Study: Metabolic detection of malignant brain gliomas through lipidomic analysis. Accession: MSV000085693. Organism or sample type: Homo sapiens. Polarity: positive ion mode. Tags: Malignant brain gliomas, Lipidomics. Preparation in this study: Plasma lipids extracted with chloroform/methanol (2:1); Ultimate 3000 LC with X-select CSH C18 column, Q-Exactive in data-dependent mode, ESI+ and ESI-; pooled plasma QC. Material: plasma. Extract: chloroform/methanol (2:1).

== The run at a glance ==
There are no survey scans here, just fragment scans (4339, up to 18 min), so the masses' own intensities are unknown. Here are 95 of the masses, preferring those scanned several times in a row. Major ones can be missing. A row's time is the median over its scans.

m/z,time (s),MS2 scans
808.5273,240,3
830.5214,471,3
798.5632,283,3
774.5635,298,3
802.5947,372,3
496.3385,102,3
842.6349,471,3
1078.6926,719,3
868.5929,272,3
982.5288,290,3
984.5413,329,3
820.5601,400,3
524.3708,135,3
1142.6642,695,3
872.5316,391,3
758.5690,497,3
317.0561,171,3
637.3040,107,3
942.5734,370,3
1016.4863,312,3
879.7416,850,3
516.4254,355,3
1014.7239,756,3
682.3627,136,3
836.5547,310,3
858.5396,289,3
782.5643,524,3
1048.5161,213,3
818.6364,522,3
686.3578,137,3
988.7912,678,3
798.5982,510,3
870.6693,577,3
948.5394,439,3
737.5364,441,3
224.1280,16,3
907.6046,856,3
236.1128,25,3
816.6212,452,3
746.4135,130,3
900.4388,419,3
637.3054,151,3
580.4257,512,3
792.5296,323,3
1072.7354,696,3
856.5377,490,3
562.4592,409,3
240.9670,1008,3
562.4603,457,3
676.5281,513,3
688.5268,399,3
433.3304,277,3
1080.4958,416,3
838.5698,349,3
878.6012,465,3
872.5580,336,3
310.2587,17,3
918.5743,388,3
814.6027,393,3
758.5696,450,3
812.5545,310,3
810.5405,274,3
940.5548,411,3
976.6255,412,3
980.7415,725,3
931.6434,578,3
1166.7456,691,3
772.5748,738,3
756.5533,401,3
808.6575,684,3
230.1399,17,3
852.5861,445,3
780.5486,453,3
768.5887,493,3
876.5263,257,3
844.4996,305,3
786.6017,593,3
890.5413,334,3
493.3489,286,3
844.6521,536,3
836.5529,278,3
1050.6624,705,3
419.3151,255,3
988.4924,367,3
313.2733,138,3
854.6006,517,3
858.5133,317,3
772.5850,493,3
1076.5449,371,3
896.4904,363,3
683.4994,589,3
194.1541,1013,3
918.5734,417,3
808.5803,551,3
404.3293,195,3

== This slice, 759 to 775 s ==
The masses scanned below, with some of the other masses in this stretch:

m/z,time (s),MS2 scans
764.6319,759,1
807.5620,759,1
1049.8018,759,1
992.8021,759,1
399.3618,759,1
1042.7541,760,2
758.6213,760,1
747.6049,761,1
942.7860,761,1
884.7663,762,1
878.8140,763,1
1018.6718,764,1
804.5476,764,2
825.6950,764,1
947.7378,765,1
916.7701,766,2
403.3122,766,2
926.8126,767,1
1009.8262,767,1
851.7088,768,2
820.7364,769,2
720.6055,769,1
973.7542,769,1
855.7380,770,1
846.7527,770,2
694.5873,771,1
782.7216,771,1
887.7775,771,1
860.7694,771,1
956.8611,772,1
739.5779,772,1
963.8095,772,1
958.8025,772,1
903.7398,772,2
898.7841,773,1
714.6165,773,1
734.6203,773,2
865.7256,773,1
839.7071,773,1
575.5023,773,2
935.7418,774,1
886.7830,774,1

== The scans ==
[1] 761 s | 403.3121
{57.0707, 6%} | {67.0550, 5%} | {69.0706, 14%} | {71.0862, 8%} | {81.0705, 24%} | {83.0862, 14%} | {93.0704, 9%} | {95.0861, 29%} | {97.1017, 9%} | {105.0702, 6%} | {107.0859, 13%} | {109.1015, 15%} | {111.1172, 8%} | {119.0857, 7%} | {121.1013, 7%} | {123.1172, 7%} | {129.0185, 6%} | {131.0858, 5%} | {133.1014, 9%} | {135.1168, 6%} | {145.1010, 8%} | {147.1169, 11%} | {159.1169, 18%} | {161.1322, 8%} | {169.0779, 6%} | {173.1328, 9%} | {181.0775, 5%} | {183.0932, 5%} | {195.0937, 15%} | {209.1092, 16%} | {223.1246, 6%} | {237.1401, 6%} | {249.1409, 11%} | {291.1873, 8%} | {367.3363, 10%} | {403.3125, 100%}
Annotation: Mass differences fit HCl to 367.3363. By mass alone: 173.1328 C13H17+, 161.1322 C12H17+, 159.1169 C12H15+, 147.1169 C11H15+, 145.1010 C11H13+, 135.1168 C10H15+, 133.1014 C10H13+, 131.0858 C10H11+, 123.1172 C9H15+, 121.1013 C9H13+, 119.0857 C9H11+, 111.1172 C8H15+, 109.1015 C8H13+, 107.0859 C8H11+, 105.0702 C8H9+, 97.1017 C7H13+, 95.0861 C7H11+, 93.0704 C7H9+, 83.0862 C6H11+, 81.0705 C6H9+, 71.0862 C5H11+, 69.0706 C5H9+, 67.0550 C5H7+, 57.0707 C4H9+. Ranked ion formulas (unconfirmed): C27H44Cl+, score 0.09.

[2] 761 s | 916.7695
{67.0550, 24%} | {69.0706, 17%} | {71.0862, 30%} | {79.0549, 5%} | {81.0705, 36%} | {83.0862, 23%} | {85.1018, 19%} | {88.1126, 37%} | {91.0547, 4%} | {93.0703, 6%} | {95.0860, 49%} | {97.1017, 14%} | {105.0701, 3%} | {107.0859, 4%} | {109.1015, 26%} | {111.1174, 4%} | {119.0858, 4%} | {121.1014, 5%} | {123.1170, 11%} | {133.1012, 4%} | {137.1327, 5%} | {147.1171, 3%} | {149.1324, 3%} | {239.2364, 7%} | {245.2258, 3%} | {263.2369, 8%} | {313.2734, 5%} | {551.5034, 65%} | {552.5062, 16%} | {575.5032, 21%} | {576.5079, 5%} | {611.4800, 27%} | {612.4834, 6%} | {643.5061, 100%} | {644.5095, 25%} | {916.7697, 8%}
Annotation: Tentative composition C55H107KNO6+. Another ion of the same compound would help confirm this.
Peak formulas, by exact mass:
- m/z 67.0550 C5H7+
- m/z 69.0706 C5H9+
- m/z 71.0862 C5H11+
- m/z 79.0549 C6H7+
- m/z 81.0705 C6H9+
- m/z 83.0862 C6H11+
- m/z 85.1018 C6H13+
- m/z 88.1126 C5H14N+
- m/z 91.0547 C7H7+
- m/z 93.0703 C7H9+
- m/z 95.0860 C7H11+
- m/z 97.1017 C7H13+
- m/z 107.0859 C8H11+
- m/z 109.1015 C8H13+
- m/z 111.1174 C8H15+
- m/z 119.0858 C9H11+
- m/z 121.1014 C9H13+
- m/z 123.1170 C9H15+
- m/z 133.1012 C10H13+
- m/z 137.1327 C10H17+
- m/z 239.2364 C16H31O+
- m/z 263.2369 C18H31O+
- m/z 313.2734 C19H37O3+
- m/z 551.5034 C35H67O4+
- m/z 575.5032 C37H67O4+
- m/z 643.5061 C39H72KO4+
- m/z 916.7697 C55H107KNO6+ (precursor)

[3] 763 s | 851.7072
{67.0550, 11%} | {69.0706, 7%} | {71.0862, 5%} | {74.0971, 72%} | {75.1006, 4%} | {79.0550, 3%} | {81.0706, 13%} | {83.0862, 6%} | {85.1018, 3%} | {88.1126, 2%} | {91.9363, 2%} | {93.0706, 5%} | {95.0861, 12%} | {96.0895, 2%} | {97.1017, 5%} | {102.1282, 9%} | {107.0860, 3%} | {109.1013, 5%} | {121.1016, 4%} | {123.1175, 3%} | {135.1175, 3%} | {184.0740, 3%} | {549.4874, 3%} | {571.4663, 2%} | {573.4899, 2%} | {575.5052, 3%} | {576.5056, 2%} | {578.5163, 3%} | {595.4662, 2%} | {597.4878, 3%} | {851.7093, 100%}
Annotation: Tentative composition C53H96NaO6+.

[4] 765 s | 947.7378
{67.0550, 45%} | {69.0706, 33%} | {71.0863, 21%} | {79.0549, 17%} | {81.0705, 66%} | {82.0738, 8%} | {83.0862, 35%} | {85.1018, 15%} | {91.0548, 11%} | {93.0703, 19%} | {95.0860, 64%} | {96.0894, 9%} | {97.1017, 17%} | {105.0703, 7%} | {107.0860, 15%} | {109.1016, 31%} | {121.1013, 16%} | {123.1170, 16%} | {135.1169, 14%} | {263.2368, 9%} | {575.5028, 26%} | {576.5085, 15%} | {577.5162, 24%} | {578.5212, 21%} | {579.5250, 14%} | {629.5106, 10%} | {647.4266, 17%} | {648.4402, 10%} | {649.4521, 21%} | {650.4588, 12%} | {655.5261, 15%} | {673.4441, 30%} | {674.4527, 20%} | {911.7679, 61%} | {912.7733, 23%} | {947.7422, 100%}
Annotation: Mass differences fit HCl to 911.7679. By mass alone: 135.1169 C10H15+, 123.1170 C9H15+, 121.1013 C9H13+, 109.1016 C8H13+, 107.0860 C8H11+, 105.0703 C8H9+, 97.1017 C7H13+, 95.0860 C7H11+, 93.0703 C7H9+, 91.0548 C7H7+, 85.1018 C6H13+, 83.0862 C6H11+, 81.0705 C6H9+, 79.0549 C6H7+, 71.0863 C5H11+, 69.0706 C5H9+, 67.0550 C5H7+. Often a marker: 91.0548 (benzyl or tropylium); isomers are possible.

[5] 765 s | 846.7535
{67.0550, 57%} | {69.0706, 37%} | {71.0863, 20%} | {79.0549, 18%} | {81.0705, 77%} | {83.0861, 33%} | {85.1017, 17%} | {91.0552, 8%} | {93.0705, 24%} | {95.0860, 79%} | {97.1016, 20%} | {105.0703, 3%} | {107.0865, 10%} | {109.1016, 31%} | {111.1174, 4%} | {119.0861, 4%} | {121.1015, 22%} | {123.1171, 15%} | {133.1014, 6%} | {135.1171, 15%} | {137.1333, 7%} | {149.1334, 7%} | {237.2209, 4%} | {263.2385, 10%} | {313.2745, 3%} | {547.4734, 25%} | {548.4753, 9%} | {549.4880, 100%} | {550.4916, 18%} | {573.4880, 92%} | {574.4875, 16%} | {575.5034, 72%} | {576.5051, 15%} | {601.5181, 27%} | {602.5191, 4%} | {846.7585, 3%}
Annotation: Level 3: TG 50:3 | C53H96O6 | [M+NH4]+. Sum composition; the individual chains are not resolved.
Peak formulas, by exact mass:
- m/z 67.0550 C5H7+
- m/z 69.0706 C5H9+
- m/z 71.0863 C5H11+
- m/z 79.0549 C6H7+
- m/z 81.0705 C6H9+
- m/z 83.0861 C6H11+
- m/z 85.1017 C6H13+
- m/z 91.0552 C7H7+
- m/z 93.0705 C7H9+
- m/z 95.0860 C7H11+
- m/z 97.1016 C7H13+
- m/z 107.0865 C8H11+
- m/z 109.1016 C8H13+
- m/z 121.1015 C9H13+
- m/z 123.1171 C9H15+
- m/z 133.1014 C10H13+
- m/z 135.1171 C10H15+
- m/z 137.1333 C10H17+
- m/z 149.1334 C11H17+
- m/z 263.2385 C18H31O+
- m/z 547.4734 C35H63O4+
- m/z 549.4880 C35H65O4+
- m/z 573.4880 C37H65O4+
- m/z 574.4875 C36H64NO4+
- m/z 575.5034 C37H67O4+
- m/z 601.5181 C39H69O4+
- m/z 846.7585 C53H100NO6+ (precursor)

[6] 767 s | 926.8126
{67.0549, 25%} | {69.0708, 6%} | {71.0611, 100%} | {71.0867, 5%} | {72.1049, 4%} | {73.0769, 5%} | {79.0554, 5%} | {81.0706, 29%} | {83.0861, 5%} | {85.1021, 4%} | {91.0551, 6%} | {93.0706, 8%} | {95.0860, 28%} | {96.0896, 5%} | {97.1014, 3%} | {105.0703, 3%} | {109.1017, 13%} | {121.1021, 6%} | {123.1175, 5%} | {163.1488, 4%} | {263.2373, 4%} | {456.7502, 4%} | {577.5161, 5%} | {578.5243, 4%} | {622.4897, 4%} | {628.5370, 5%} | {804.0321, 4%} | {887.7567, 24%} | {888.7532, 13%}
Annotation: Composition C59H108NO6+; not identified further. This scan alone may not settle the call.

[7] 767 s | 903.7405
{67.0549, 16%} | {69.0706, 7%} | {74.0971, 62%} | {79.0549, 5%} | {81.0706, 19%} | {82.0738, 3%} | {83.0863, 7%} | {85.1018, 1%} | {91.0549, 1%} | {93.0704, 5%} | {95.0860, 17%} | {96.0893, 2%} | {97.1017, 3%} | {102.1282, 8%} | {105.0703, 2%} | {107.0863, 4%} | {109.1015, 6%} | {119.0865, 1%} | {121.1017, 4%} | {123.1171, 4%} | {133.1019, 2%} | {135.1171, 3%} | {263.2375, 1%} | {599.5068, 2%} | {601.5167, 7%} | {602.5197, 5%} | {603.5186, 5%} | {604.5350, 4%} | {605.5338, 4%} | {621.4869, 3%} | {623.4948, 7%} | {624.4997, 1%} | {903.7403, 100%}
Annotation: Tentative composition C57H100NaO6+.

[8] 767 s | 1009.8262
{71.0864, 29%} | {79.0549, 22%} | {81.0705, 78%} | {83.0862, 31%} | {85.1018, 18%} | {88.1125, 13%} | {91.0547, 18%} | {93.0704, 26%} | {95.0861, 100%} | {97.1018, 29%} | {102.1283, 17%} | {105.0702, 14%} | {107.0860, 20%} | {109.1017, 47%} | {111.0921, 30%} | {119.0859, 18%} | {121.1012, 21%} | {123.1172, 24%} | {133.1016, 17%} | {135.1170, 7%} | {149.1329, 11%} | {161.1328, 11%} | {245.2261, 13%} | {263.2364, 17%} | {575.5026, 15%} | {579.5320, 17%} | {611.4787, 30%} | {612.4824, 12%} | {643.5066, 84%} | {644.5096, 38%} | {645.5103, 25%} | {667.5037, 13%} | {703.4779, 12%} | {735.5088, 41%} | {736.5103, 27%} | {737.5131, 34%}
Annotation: By mass alone: 161.1328 C12H17+, 149.1329 C11H17+, 135.1170 C10H15+, 133.1016 C10H13+, 123.1172 C9H15+, 121.1012 C9H13+, 119.0859 C9H11+, 111.0921 C6H11N2+, 109.1017 C8H13+, 107.0860 C8H11+, 105.0702 C8H9+, 102.1283 C6H16N+, 97.1018 C7H13+, 95.0861 C7H11+, 93.0704 C7H9+, 91.0547 C7H7+, 88.1125 C5H14N+, 85.1018 C6H13+, 83.0862 C6H11+, 81.0705 C6H9+, 79.0549 C6H7+, 71.0864 C5H11+. Often a marker: 91.0547 (benzyl or tropylium); isomers are possible.

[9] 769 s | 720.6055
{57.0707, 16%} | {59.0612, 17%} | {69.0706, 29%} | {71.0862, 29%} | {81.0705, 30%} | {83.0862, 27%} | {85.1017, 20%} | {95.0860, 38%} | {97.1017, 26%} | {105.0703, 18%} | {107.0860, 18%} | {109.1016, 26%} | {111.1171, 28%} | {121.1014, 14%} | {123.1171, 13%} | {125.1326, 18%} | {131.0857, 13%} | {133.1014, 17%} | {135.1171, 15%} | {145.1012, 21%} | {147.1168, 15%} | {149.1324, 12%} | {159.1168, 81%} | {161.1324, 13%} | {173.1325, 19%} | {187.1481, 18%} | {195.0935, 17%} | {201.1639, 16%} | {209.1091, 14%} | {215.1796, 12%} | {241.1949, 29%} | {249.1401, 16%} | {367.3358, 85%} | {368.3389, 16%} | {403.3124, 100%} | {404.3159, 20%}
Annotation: By mass alone: 173.1325 C13H17+, 161.1324 C12H17+, 159.1168 C12H15+, 149.1324 C11H17+, 147.1168 C11H15+, 145.1012 C11H13+, 135.1171 C10H15+, 133.1014 C10H13+, 131.0857 C10H11+, 125.1326 C9H17+, 123.1171 C9H15+, 121.1014 C9H13+, 111.1171 C8H15+, 109.1016 C8H13+, 107.0860 C8H11+, 105.0703 C8H9+, 97.1017 C7H13+, 95.0860 C7H11+, 85.1017 C6H13+, 83.0862 C6H11+, 81.0705 C6H9+, 71.0862 C5H11+, 69.0706 C5H9+, 59.0612 C2H7N2+, 57.0707 C4H9+. Ranked ion formulas (unconfirmed): C44H83NO4P+, score 0.15.

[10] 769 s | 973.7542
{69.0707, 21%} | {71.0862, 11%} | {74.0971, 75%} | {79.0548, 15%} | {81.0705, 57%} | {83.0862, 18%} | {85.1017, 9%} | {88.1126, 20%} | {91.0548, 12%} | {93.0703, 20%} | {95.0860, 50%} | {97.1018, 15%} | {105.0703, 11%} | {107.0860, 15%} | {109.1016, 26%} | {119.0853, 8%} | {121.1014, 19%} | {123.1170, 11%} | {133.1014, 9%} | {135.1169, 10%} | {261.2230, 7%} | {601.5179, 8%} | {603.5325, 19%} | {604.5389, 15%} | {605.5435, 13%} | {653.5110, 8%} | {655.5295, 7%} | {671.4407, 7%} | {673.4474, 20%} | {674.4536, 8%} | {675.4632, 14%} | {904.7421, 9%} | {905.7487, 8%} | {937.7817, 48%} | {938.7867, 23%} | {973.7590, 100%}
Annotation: Tentative composition C61H106KO6+. Another ion of the same compound would help confirm this.
Peak formulas, by exact mass:
- m/z 69.0707 C5H9+
- m/z 71.0862 C5H11+
- m/z 79.0548 C6H7+
- m/z 81.0705 C6H9+
- m/z 83.0862 C6H11+
- m/z 85.1017 C6H13+
- m/z 91.0548 C7H7+
- m/z 93.0703 C7H9+
- m/z 95.0860 C7H11+
- m/z 97.1018 C7H13+
- m/z 105.0703 C8H9+
- m/z 107.0860 C8H11+
- m/z 109.1016 C8H13+
- m/z 119.0853 C9H11+
- m/z 121.1014 C9H13+
- m/z 123.1170 C9H15+
- m/z 133.1014 C10H13+
- m/z 135.1169 C10H15+
- m/z 261.2230 C18H29O+
- m/z 601.5179 C39H69O4+
- m/z 603.5325 C39H71O4+
- m/z 604.5389 C41H73K+•
- m/z 605.5435 C41H74K+
- m/z 973.7590 C61H106KO6+ (precursor)

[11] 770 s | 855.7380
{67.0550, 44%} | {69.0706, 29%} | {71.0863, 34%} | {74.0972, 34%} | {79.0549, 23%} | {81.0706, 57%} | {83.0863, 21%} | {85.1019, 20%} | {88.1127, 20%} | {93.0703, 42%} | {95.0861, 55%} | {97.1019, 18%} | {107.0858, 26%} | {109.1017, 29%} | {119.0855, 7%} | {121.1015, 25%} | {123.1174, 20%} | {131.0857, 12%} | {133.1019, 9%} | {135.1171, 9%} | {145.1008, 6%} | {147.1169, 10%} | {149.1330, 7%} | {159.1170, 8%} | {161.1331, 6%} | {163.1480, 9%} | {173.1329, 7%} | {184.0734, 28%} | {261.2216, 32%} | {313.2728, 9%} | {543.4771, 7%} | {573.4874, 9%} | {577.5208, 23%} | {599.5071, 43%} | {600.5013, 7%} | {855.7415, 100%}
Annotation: By mass alone: 173.1329 C13H17+, 163.1480 C12H19+, 161.1331 C12H17+, 159.1170 C12H15+, 149.1330 C11H17+, 147.1169 C11H15+, 145.1008 C11H13+, 135.1171 C10H15+, 133.1019 C10H13+, 131.0857 C10H11+, 123.1174 C9H15+, 121.1015 C9H13+, 119.0855 C9H11+, 109.1017 C8H13+, 107.0858 C8H11+, 97.1019 C7H13+, 95.0861 C7H11+, 93.0703 C7H9+, 88.1127 C5H14N+, 85.1019 C6H13+, 83.0863 C6H11+, 81.0706 C6H9+, 79.0549 C6H7+, 74.0972 C4H12N+, 71.0863 C5H11+, 69.0706 C5H9+, 67.0550 C5H7+.

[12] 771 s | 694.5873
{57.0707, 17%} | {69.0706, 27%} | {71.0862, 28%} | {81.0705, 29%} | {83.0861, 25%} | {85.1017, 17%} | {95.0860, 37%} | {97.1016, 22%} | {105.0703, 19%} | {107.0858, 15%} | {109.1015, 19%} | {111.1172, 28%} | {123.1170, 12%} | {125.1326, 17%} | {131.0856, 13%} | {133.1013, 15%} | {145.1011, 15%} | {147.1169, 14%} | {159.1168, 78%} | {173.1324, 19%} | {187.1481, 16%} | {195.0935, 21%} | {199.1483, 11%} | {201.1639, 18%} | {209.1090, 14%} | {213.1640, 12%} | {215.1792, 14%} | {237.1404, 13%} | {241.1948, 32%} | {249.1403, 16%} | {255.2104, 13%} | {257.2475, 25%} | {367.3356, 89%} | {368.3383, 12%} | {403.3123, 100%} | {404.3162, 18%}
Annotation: C43H81ClNO3+; most likely C43H77ClO3 as [M+NH4]+. No structure assigned. Likely class: Steroids and steroid derivatives.
Chance of each structure for C43H77ClO3 [M+NH4]+:
- CCCCCCCCCCCCCCCC(=O)OC1CCC2(C)C3CCC4(C)C(C(C)CCCC(C)C)CCC4C3CC(Cl)C2(O)C1 (in silico), p=0.11
- CCCCCCCCCCCCCCCC(=O)OC1CC2C3CCC(C(C)CCCC(C)C)C3(C)CCC2C2(C)CCC(Cl)CC12O (in silico), p=0.04
- none of these, p=0.85
Peak formulas, by exact mass:
- m/z 57.0707 C4H9+
- m/z 69.0706 C5H9+
- m/z 71.0862 C5H11+
- m/z 81.0705 C6H9+
- m/z 83.0861 C6H11+
- m/z 85.1017 C6H13+
- m/z 95.0860 C7H11+
- m/z 97.1016 C7H13+
- m/z 105.0703 C8H9+
- m/z 107.0858 C8H11+
- m/z 109.1015 C8H13+
- m/z 111.1172 C8H15+
- m/z 123.1170 C9H15+
- m/z 125.1326 C9H17+
- m/z 131.0856 C10H11+
- m/z 133.1013 C10H13+
- m/z 145.1011 C11H13+
- m/z 147.1169 C11H15+
- m/z 159.1168 C12H15+
- m/z 173.1324 C13H17+
- m/z 187.1481 C14H19+
- m/z 195.0935 C12H16Cl+
- m/z 199.1483 C15H19+
- m/z 201.1639 C15H21+
- m/z 209.1090 C13H18Cl+
- m/z 213.1640 C16H21+
- m/z 215.1792 C16H23+
- m/z 237.1404 C15H22Cl+
- m/z 241.1948 C18H25+
- m/z 249.1403 C16H22Cl+
- m/z 255.2104 C19H27+
- m/z 257.2475 C16H33O2+
- m/z 367.3356 C27H43+

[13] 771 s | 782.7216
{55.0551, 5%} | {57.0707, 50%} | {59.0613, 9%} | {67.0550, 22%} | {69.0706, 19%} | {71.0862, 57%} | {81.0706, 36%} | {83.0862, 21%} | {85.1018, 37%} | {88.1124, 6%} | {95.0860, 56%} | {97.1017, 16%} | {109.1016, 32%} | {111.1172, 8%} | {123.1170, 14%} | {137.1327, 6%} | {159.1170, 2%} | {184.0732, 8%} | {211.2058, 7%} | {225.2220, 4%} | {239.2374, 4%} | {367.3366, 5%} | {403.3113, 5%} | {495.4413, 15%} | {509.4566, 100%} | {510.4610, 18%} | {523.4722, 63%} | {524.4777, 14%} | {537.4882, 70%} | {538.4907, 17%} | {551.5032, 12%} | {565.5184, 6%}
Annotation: Level 3: TG 45:0 | C48H92O6 | [M+NH4]+. Sum composition; the individual chains are not resolved.
Peak formulas, by exact mass:
- m/z 55.0551 C4H7+
- m/z 57.0707 C4H9+
- m/z 67.0550 C5H7+
- m/z 69.0706 C5H9+
- m/z 71.0862 C5H11+
- m/z 81.0706 C6H9+
- m/z 83.0862 C6H11+
- m/z 85.1018 C6H13+
- m/z 88.1124 C5H14N+
- m/z 95.0860 C7H11+
- m/z 97.1017 C7H13+
- m/z 109.1016 C8H13+
- m/z 111.1172 C8H15+
- m/z 123.1170 C9H15+
- m/z 137.1327 C10H17+
- m/z 211.2058 C14H27O+
- m/z 225.2220 C15H29O+
- m/z 239.2374 C16H31O+
- m/z 367.3366 C27H43+
- m/z 495.4413 C31H59O4+
- m/z 509.4566 C32H61O4+
- m/z 523.4722 C33H63O4+
- m/z 537.4882 C34H65O4+
- m/z 551.5032 C35H67O4+
- m/z 565.5184 C36H69O4+

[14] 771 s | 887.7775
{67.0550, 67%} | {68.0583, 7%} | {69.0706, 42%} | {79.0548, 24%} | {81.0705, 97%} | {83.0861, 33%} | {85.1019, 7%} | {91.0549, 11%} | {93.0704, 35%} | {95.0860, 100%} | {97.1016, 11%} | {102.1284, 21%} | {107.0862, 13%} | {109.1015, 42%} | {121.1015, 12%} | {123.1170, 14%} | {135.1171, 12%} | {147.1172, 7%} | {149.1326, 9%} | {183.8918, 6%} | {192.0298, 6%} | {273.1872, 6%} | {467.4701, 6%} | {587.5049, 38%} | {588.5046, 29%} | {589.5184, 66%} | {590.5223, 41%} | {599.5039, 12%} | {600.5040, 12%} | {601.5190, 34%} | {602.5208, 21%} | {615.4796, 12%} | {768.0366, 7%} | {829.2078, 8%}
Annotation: Tentative composition C55H103N2O6+. Another ion of the same compound would help confirm this.
Peak formulas, by exact mass:
- m/z 67.0550 C5H7+
- m/z 69.0706 C5H9+
- m/z 79.0548 C6H7+
- m/z 81.0705 C6H9+
- m/z 83.0861 C6H11+
- m/z 85.1019 C6H13+
- m/z 91.0549 C7H7+
- m/z 93.0704 C7H9+
- m/z 95.0860 C7H11+
- m/z 97.1016 C7H13+
- m/z 102.1284 C6H16N+
- m/z 107.0862 C8H11+
- m/z 109.1015 C8H13+
- m/z 121.1015 C9H13+
- m/z 123.1170 C9H15+
- m/z 135.1171 C10H15+
- m/z 147.1172 C11H15+
- m/z 149.1326 C11H17+
- m/z 192.0298 C9H6NO4+
- m/z 273.1872 C18H25O2+
- m/z 600.5040 C38H66NO4+

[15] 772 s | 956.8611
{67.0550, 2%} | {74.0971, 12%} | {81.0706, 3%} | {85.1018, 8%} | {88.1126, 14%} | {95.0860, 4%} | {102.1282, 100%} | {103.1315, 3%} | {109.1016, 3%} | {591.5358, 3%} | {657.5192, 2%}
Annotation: Tentative composition C61H114NO6+. This scan alone may not settle the call.
Peak formulas, by exact mass:
- m/z 85.1018 C6H13+

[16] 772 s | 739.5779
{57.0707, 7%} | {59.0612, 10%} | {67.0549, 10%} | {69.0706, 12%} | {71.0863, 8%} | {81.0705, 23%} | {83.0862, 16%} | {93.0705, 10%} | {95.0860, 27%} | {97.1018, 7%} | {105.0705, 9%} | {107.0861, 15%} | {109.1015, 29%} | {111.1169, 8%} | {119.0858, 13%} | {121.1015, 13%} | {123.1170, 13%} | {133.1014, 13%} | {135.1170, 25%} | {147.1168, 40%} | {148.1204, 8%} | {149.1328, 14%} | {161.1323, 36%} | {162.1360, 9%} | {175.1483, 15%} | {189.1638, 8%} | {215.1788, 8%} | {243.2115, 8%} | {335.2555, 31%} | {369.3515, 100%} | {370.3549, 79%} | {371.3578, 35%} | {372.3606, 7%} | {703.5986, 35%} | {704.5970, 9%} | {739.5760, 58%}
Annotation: Likely the lipid CE 22:4 (C49H80O2, [M+K]+). Another ion of the same compound would help confirm this.
Peak formulas, by exact mass:
- m/z 57.0707 C4H9+
- m/z 67.0549 C5H7+
- m/z 69.0706 C5H9+
- m/z 71.0863 C5H11+
- m/z 81.0705 C6H9+
- m/z 83.0862 C6H11+
- m/z 93.0705 C7H9+
- m/z 95.0860 C7H11+
- m/z 97.1018 C7H13+
- m/z 105.0705 C8H9+
- m/z 107.0861 C8H11+
- m/z 109.1015 C8H13+
- m/z 111.1169 C8H15+
- m/z 119.0858 C9H11+
- m/z 121.1015 C9H13+
- m/z 123.1170 C9H15+
- m/z 133.1014 C10H13+
- m/z 135.1170 C10H15+
- m/z 147.1168 C11H15+
- m/z 149.1328 C11H17+
- m/z 161.1323 C12H17+
- m/z 175.1483 C13H19+
- m/z 189.1638 C14H21+
- m/z 215.1788 C16H23+
- m/z 243.2115 C18H27+
- m/z 369.3515 C27H45+
- m/z 739.5760 C49H80KO2+ (precursor)

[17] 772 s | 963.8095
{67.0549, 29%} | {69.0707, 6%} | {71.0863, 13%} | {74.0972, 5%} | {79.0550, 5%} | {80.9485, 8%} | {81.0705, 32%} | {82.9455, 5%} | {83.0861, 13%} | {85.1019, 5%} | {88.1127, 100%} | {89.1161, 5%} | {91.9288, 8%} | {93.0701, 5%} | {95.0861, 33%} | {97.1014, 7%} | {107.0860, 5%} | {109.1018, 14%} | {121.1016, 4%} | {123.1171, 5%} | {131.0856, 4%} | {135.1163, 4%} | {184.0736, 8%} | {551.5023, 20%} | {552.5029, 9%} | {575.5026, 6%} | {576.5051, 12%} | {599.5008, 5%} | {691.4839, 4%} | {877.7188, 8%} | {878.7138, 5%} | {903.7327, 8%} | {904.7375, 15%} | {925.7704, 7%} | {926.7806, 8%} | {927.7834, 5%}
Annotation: Tentative composition C61H107N2O6+. Another ion of the same compound would help confirm this.
Peak formulas, by exact mass:
- m/z 67.0549 C5H7+
- m/z 69.0707 C5H9+
- m/z 71.0863 C5H11+
- m/z 74.0972 C4H12N+
- m/z 79.0550 C6H7+
- m/z 81.0705 C6H9+
- m/z 83.0861 C6H11+
- m/z 85.1019 C6H13+
- m/z 88.1127 C5H14N+
- m/z 93.0701 C7H9+
- m/z 95.0861 C7H11+
- m/z 97.1014 C7H13+
- m/z 107.0860 C8H11+
- m/z 109.1018 C8H13+
- m/z 121.1016 C9H13+
- m/z 123.1171 C9H15+
- m/z 131.0856 C10H11+
- m/z 135.1163 C10H15+
- m/z 551.5023 C35H67O4+
- m/z 599.5008 C34H67N2O6+
- m/z 904.7375 C58H98NO6+ (loss of C3H9N)

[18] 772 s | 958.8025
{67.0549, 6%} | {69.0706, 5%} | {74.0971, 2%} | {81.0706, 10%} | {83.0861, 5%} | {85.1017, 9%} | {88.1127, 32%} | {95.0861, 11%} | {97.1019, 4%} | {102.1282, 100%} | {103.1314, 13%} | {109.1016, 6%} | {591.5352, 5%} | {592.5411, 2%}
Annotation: By mass alone: 109.1016 C8H13+, 102.1282 C6H16N+, 95.0861 C7H11+, 88.1127 C5H14N+, 85.1017 C6H13+, 81.0706 C6H9+, 69.0706 C5H9+, 67.0549 C5H7+.

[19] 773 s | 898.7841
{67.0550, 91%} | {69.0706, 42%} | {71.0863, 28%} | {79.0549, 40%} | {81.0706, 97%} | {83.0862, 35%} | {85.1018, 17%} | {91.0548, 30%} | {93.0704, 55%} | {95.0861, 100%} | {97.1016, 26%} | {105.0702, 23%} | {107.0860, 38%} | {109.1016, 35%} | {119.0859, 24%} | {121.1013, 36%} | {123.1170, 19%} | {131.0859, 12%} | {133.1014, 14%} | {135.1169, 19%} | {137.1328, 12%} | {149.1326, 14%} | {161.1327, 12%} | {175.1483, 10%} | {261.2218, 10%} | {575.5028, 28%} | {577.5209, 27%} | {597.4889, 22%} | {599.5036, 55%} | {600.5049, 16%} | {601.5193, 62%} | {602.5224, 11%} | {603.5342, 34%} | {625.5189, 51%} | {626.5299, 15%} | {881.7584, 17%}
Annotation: triacylglycerol; TG 54:5; C57H100O6; [M+NH4]+.
Peak formulas, by exact mass:
- m/z 67.0550 C5H7+
- m/z 69.0706 C5H9+
- m/z 71.0863 C5H11+
- m/z 79.0549 C6H7+
- m/z 81.0706 C6H9+
- m/z 83.0862 C6H11+
- m/z 85.1018 C6H13+
- m/z 91.0548 C7H7+
- m/z 93.0704 C7H9+
- m/z 95.0861 C7H11+
- m/z 97.1016 C7H13+
- m/z 105.0702 C8H9+
- m/z 107.0860 C8H11+
- m/z 109.1016 C8H13+
- m/z 119.0859 C9H11+
- m/z 121.1013 C9H13+
- m/z 123.1170 C9H15+
- m/z 131.0859 C10H11+
- m/z 133.1014 C10H13+
- m/z 135.1169 C10H15+
- m/z 137.1328 C10H17+
- m/z 149.1326 C11H17+
- m/z 161.1327 C12H17+
- m/z 175.1483 C13H19+
- m/z 261.2218 C18H29O+
- m/z 575.5028 C37H67O4+
- m/z 577.5209 C37H69O4+
- m/z 597.4889 C39H65O4+
- m/z 599.5036 C39H67O4+
- m/z 601.5193 C39H69O4+
- m/z 603.5342 C39H71O4+
- m/z 625.5189 C41H69O4+
- m/z 626.5299 C41H70O4+•
- m/z 881.7584 C57H101O6+ (loss of NH3)

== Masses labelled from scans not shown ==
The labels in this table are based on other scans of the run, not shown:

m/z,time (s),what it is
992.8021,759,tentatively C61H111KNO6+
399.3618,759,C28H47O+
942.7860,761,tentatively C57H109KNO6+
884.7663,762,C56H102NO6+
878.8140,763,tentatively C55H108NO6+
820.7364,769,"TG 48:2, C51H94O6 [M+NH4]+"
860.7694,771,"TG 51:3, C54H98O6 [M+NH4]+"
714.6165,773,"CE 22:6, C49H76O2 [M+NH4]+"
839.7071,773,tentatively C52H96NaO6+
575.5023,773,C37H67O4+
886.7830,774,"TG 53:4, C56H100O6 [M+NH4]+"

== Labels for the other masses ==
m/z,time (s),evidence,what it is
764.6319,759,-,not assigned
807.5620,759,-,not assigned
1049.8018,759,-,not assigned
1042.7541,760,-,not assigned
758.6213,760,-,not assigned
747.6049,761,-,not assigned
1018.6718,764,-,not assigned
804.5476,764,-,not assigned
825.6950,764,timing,probably [M+Na]+ of the molecule that gives 820.7364 (TG 48:2)
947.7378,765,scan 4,not assigned
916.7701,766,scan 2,tentatively C55H107KNO6+
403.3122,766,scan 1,not assigned
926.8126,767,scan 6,probably C59H108NO6+
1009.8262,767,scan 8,not assigned
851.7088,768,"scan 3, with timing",probably [M+Na]+ of the molecule that gives 846.7527 (TG 50:3)
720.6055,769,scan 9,not assigned
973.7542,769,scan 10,tentatively C61H106KO6+
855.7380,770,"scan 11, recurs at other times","not assigned (perhaps background, or a peak's tail)"
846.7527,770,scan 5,"TG 50:3, C53H96O6 [M+NH4]+"
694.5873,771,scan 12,probably C43H77ClO3 [M+NH4]+
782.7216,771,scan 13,"TG 45:0, C48H92O6 [M+NH4]+"
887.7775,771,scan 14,tentatively C55H103N2O6+
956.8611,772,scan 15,tentatively C61H114NO6+
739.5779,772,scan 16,"likely CE 22:4, C49H80O2 [M+K]+"
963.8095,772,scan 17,tentatively C61H107N2O6+
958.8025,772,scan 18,not assigned
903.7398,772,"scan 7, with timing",probably [M+Na]+ of the molecule that gives 898.7841 (TG 54:5)
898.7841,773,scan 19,"TG 54:5, C57H100O6 [M+NH4]+"
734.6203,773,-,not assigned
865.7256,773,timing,probably [M+Na]+ of the molecule that gives 860.7694 (TG 51:3)
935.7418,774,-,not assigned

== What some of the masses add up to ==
- At 769 s, 2 masses probably come from one molecule, TG 48:2 (C51H94O6): 820.7364 [M+NH4]+ and 825.6950 [M+Na]+.
- At 770 s, 2 masses probably come from one molecule, TG 50:3 (C53H96O6): 846.7527 [M+NH4]+ and 851.7088 [M+Na]+.
- At 771 s, 2 masses probably come from one molecule, TG 51:3 (C54H98O6): 860.7694 [M+NH4]+ and 865.7256 [M+Na]+.
- At 773 s, 2 masses probably come from one molecule, TG 54:5 (C57H100O6): 898.7841 [M+NH4]+ and 903.7398 [M+Na]+.